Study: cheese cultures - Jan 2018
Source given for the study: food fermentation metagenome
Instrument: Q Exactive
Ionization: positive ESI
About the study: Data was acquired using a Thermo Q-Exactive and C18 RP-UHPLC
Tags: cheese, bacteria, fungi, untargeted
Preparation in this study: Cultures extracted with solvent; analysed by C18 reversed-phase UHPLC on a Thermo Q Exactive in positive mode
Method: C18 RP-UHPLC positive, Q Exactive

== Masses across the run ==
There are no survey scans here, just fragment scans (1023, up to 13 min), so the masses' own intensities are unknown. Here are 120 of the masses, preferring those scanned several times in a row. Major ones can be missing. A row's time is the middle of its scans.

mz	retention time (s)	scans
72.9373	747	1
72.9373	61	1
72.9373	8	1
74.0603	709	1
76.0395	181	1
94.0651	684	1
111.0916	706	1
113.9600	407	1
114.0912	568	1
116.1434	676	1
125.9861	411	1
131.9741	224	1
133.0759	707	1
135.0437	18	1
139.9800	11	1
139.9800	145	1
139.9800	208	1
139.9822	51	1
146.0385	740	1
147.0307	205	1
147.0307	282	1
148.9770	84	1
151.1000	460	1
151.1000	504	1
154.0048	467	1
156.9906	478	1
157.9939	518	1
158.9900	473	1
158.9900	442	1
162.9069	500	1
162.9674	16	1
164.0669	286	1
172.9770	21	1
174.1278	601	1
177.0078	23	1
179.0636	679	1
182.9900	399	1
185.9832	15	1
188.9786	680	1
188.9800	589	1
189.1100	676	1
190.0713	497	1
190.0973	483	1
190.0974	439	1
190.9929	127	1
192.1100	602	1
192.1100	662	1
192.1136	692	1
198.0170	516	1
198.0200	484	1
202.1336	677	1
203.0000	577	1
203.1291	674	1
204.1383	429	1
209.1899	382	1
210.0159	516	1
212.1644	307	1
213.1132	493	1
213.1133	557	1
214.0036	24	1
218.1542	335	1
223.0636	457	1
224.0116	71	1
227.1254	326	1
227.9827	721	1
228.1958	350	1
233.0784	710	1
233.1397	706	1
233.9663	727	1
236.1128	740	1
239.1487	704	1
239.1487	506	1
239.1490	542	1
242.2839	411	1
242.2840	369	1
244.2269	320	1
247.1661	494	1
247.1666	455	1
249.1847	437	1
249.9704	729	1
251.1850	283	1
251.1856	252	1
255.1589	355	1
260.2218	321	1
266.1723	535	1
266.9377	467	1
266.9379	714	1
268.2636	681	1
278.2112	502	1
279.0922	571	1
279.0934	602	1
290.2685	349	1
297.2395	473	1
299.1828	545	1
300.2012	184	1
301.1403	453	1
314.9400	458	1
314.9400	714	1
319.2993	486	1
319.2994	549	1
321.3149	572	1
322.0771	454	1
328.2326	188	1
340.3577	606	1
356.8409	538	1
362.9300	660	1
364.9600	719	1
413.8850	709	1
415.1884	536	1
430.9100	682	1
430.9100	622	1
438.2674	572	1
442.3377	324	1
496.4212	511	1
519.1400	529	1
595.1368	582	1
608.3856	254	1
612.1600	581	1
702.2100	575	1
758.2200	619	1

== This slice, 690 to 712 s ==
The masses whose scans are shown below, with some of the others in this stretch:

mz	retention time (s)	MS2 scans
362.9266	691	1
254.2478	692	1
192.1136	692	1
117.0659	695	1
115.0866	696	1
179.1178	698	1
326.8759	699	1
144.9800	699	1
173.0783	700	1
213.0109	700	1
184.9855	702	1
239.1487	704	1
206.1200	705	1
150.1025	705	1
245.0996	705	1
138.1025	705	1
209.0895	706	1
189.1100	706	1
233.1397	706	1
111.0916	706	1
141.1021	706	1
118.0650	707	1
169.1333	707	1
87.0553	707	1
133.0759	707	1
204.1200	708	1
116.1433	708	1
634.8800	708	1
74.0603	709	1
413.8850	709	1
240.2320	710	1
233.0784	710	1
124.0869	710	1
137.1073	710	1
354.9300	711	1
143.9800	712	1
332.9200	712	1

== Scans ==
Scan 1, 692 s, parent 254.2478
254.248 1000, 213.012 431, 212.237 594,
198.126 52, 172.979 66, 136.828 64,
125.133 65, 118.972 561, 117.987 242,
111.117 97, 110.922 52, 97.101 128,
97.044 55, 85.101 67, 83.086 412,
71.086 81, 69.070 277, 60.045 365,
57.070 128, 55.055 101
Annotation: Ion formula C16H32NO+; adduct and structure open.
Fragment ions: m/z 254.248 C16H32NO+ (precursor); m/z 212.237 C14H30N+ (loss of C2H2O); m/z 125.133 C9H17+ (loss of C7H15NO); m/z 111.117 C8H15+ (loss of C8H17NO); m/z 97.101 C7H13+ (loss of C9H19NO); m/z 85.101 C6H13+ (loss of C10H19NO); m/z 83.086 C6H11+ (loss of C10H21NO); m/z 71.086 C5H11+ (loss of C11H21NO); m/z 69.070 C5H9+ (loss of C11H23NO); m/z 60.045 C2H6NO+ (loss of C14H26); m/z 57.070 C4H9+ (loss of C12H23NO); m/z 55.055 C4H7+ (loss of C12H25NO)
Structure candidates, most likely first: 24% N-(3-hydroxytetradecan-2-yl)acetamide, CCCCCCCCCCCC(O)C(C)NC(C)=O as [M+H-H2O]+; 15% N-[(Z)-tetradec-9-enyl]acetamide, CCCCC=CCCCCCCCCNC(C)=O as [M+H]+; 61% none of these

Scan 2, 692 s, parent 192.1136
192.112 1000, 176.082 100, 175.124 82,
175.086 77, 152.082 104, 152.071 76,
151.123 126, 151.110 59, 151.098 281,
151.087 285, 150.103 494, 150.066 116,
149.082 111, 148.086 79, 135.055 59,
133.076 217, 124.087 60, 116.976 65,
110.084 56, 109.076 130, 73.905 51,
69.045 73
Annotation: Ion formula C10H14N3O+; adduct and structure open.
Fragment ions: m/z 192.112 C10H14N3O+ (precursor); m/z 176.082 C9H10N3O+ (loss of CH4); m/z 175.086 C10H11N2O+ (loss of NH3); m/z 152.082 C7H10N3O+ (loss of C3H4); m/z 151.110 C8H13N3+•; m/z 151.087 C8H11N2O+ (loss of C2H3N); m/z 150.103 C8H12N3+ (loss of C2H2O); m/z 150.066 C7H8N3O+ (loss of C3H6); m/z 148.086 C8H10N3+ (loss of C2H4O); m/z 135.055 C7H7N2O+ (loss of C3H7N); m/z 133.076 C8H9N2+ (loss of C2H5NO); m/z 124.087 C6H10N3+ (loss of C4H4O); m/z 109.076 C6H9N2+ (loss of C4H5NO); m/z 69.045 C3H5N2+ (loss of C7H9NO)

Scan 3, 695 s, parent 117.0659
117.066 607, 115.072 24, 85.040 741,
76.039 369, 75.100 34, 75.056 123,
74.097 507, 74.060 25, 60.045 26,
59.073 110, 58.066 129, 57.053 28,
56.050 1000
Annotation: Ion formula C4H9N2O2+; adduct and structure open.
Fragment ions: m/z 117.066 C4H9N2O2+ (precursor); m/z 85.040 C3H5N2O+ (loss of CH4O); m/z 76.039 C2H6NO2+ (loss of C2H3N); m/z 75.056 C2H7N2O+ (loss of C2H2O); m/z 58.066 C3H8N+ (loss of CHNO2); m/z 56.050 C3H6N+ (loss of CH3NO2)

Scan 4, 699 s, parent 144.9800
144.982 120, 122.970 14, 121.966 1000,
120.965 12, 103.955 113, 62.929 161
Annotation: Reads as inorganic or metal-containing ion. A better scan would help confirm this.

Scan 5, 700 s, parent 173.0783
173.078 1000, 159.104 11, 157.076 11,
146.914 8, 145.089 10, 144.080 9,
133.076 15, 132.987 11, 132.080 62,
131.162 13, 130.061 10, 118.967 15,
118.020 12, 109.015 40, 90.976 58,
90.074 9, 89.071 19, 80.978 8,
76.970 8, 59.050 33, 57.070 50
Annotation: Ion formula probably C6H14NaO4+.

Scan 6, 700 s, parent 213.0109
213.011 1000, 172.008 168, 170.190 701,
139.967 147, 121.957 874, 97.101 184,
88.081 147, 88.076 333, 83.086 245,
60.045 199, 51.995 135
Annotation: No formula scored well. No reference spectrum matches.

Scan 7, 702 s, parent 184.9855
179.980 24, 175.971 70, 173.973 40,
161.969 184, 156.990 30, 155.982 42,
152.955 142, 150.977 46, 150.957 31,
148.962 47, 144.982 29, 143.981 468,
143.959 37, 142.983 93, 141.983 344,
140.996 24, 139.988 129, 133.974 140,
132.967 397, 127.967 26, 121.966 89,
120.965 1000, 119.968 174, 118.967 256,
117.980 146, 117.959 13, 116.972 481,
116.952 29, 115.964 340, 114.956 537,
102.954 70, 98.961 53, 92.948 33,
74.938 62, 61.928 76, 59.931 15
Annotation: Reads as inorganic or metal-containing ion.

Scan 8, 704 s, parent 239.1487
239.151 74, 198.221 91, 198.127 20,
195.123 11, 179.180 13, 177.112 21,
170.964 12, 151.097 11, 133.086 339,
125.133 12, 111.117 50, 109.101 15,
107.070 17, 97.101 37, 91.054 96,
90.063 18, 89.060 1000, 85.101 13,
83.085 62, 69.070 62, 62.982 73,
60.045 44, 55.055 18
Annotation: [M+H]+ of C10H22O6, probably pentaethylene glycol, OCCOCCOCCOCCOCCO.
Fragment ions: m/z 239.151 C10H23O6+ (precursor); m/z 133.086 C6H13O3+ from *CCOCCOCCO; m/z 111.117 C8H15+; m/z 91.054 C7H7+; m/z 89.060 C4H9O2+ from *CCOCCO; m/z 83.085 C6H11+; m/z 69.070 C5H9+
Structure candidates for C10H22O6 [M+H]+, most likely first: 85% pentaethylene glycol, OCCOCCOCCOCCOCCO; 15% none of these

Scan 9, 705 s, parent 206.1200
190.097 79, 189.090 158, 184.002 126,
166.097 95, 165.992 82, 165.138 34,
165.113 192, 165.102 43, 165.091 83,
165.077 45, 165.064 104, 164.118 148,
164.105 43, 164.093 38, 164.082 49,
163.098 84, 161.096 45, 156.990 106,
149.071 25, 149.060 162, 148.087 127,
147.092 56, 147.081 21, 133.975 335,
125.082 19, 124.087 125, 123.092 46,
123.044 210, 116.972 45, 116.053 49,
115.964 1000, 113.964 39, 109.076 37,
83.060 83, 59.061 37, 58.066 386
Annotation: No formula scored well. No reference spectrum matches.

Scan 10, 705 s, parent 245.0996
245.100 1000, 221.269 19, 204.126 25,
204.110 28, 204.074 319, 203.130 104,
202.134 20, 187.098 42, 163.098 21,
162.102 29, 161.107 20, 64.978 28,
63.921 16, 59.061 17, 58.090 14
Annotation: No formula scored well. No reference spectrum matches.

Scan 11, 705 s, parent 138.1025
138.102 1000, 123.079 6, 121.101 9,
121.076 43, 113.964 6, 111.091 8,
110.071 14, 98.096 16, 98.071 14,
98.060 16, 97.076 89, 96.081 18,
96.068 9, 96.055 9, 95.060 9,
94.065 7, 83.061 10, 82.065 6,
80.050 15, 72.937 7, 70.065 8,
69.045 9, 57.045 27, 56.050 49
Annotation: Ion formula C7H12N3+; adduct and structure open.
Fragment ions: m/z 138.102 C7H12N3+ (precursor); m/z 121.076 C7H9N2+ (loss of NH3); m/z 111.091 C6H11N2+ (loss of HCN); m/z 110.071 C5H8N3+ (loss of C2H4); m/z 98.096 C6H12N+ (loss of CN2); m/z 98.071 C4H8N3+ (loss of C3H4); m/z 97.076 C5H9N2+ (loss of C2H3N); m/z 96.081 C6H10N+ (loss of CH2N2); m/z 96.055 C4H6N3+ (loss of C3H6); m/z 95.060 C5H7N2+ (loss of C2H5N); m/z 94.065 C6H8N+ (loss of CH4N2); m/z 83.061 C4H7N2+ (loss of C3H5N); m/z 82.065 C5H8N+ (loss of C2H4N2); m/z 80.050 C5H6N+ (loss of C2H6N2); m/z 70.065 C4H8N+ (loss of C3H4N2); m/z 69.045 C3H5N2+ (loss of C4H7N); m/z 57.045 C2H5N2+ (loss of C5H7N); m/z 56.050 C3H6N+ (loss of C4H6N2)

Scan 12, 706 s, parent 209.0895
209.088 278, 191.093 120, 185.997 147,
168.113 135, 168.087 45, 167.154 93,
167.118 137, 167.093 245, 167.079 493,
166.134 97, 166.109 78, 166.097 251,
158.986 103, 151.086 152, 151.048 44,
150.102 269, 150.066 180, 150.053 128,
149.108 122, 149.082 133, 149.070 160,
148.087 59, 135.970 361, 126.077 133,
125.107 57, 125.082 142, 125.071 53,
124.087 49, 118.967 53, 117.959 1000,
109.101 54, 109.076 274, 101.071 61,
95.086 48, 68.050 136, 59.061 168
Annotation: Ion formula C8H14N2NaO3+; adduct and structure open. This ion alone may not settle the call.

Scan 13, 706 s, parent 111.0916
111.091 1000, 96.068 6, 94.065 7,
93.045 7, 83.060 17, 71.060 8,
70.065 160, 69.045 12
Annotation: Ion formula C6H11N2+; adduct and structure open.
Fragment ions: m/z 111.091 C6H11N2+ (precursor); m/z 94.065 C6H8N+ (loss of NH3); m/z 83.060 C4H7N2+ (loss of C2H4); m/z 71.060 C3H7N2+ (loss of C3H4); m/z 70.065 C4H8N+ (loss of C2H3N); m/z 69.045 C3H5N2+ (loss of C3H6)

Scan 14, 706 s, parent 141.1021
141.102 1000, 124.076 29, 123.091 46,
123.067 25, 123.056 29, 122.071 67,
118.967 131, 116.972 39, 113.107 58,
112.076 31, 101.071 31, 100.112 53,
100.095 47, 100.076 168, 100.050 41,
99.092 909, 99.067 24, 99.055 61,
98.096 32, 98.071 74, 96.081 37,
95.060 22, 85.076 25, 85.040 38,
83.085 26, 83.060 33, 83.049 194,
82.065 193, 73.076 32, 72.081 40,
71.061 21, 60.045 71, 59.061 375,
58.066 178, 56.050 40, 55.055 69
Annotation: Ion formula C7H13N2O+; adduct and structure open.
Fragment ions: m/z 141.102 C7H13N2O+ (precursor); m/z 123.091 C7H11N2+ (loss of H2O); m/z 113.107 C6H13N2+ (loss of CO); m/z 100.076 C5H10NO+ (loss of C2H3N); m/z 99.092 C5H11N2+ (loss of C2H2O); m/z 99.055 C4H7N2O+ (loss of C3H6); m/z 96.081 C6H10N+ (loss of CH3NO); m/z 85.040 C3H5N2O+ (loss of C4H8); m/z 83.049 C5H7O+ (loss of C2H6N2); m/z 82.065 C5H8N+ (loss of C2H5NO); m/z 72.081 C4H10N+ (loss of C3H3NO); m/z 60.045 C2H6NO+ (loss of C5H7N); m/z 59.061 C2H7N2+ (loss of C5H6O); m/z 58.066 C3H8N+ (loss of C4H5NO); m/z 56.050 C3H6N+ (loss of C4H7NO); m/z 55.055 C4H7+ (loss of C3H6N2O)

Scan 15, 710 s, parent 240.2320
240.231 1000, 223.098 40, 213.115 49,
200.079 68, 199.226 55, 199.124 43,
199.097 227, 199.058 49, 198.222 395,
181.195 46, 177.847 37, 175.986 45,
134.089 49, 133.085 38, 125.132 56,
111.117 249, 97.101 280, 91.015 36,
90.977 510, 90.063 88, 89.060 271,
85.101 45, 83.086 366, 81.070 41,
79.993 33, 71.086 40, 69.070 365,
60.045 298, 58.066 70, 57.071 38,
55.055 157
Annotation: Ion formula C15H30NO+; adduct and structure open.
Fragment ions: m/z 240.231 C15H30NO+ (precursor); m/z 198.222 C13H28N+ (loss of C2H2O); m/z 181.195 C13H25+ (loss of C2H5NO); m/z 125.132 C9H17+ (loss of C6H13NO); m/z 111.117 C8H15+ (loss of C7H15NO); m/z 97.101 C7H13+ (loss of C8H17NO); m/z 85.101 C6H13+ (loss of C9H17NO); m/z 83.086 C6H11+ (loss of C9H19NO); m/z 81.070 C6H9+ (loss of C9H21NO); m/z 71.086 C5H11+ (loss of C10H19NO); m/z 69.070 C5H9+ (loss of C10H21NO); m/z 60.045 C2H6NO+ (loss of C13H24); m/z 58.066 C3H8N+ (loss of C12H22O); m/z 57.071 C4H9+ (loss of C11H21NO); m/z 55.055 C4H7+ (loss of C11H23NO)

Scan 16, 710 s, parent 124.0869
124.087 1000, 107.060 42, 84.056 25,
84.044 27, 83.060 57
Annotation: Ion formula C6H10N3+; adduct and structure open.
Fragment ions: m/z 124.087 C6H10N3+ (precursor); m/z 107.060 C6H7N2+ (loss of NH3); m/z 84.056 C3H6N3+ (loss of C3H4); m/z 83.060 C4H7N2+ (loss of C2H3N)

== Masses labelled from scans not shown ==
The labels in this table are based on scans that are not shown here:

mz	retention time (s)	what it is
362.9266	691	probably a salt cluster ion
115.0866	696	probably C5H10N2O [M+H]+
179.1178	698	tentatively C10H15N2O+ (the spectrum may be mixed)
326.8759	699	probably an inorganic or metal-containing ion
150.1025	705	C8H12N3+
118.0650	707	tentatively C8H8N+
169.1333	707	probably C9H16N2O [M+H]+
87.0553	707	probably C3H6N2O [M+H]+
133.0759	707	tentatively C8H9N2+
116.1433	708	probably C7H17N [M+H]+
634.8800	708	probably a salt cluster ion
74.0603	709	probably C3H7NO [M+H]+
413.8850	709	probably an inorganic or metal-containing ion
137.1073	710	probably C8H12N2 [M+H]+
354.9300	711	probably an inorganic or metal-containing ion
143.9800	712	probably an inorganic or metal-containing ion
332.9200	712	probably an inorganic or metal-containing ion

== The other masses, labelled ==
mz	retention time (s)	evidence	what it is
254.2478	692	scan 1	C16H32NO+
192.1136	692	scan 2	C10H14N3O+
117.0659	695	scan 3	C4H9N2O2+
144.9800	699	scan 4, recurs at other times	probably an inorganic or metal-containing ion (perhaps background, or a peak's tail)
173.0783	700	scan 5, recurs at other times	tentatively C6H14NaO4+ (perhaps background, or a peak's tail)
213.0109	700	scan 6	unknown
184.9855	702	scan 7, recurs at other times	probably an inorganic or metal-containing ion (perhaps background, or a peak's tail)
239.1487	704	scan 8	likely pentaethylene glycol, C10H22O6 [M+H]+, usually a lab contaminant
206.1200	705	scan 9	unknown
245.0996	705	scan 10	unknown
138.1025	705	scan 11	C7H12N3+
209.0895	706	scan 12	probably C8H14N2NaO3+
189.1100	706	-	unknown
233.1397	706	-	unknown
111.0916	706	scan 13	C6H11N2+
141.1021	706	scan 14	C7H13N2O+
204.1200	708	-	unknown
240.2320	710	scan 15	C15H30NO+
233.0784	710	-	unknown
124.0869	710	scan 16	C6H10N3+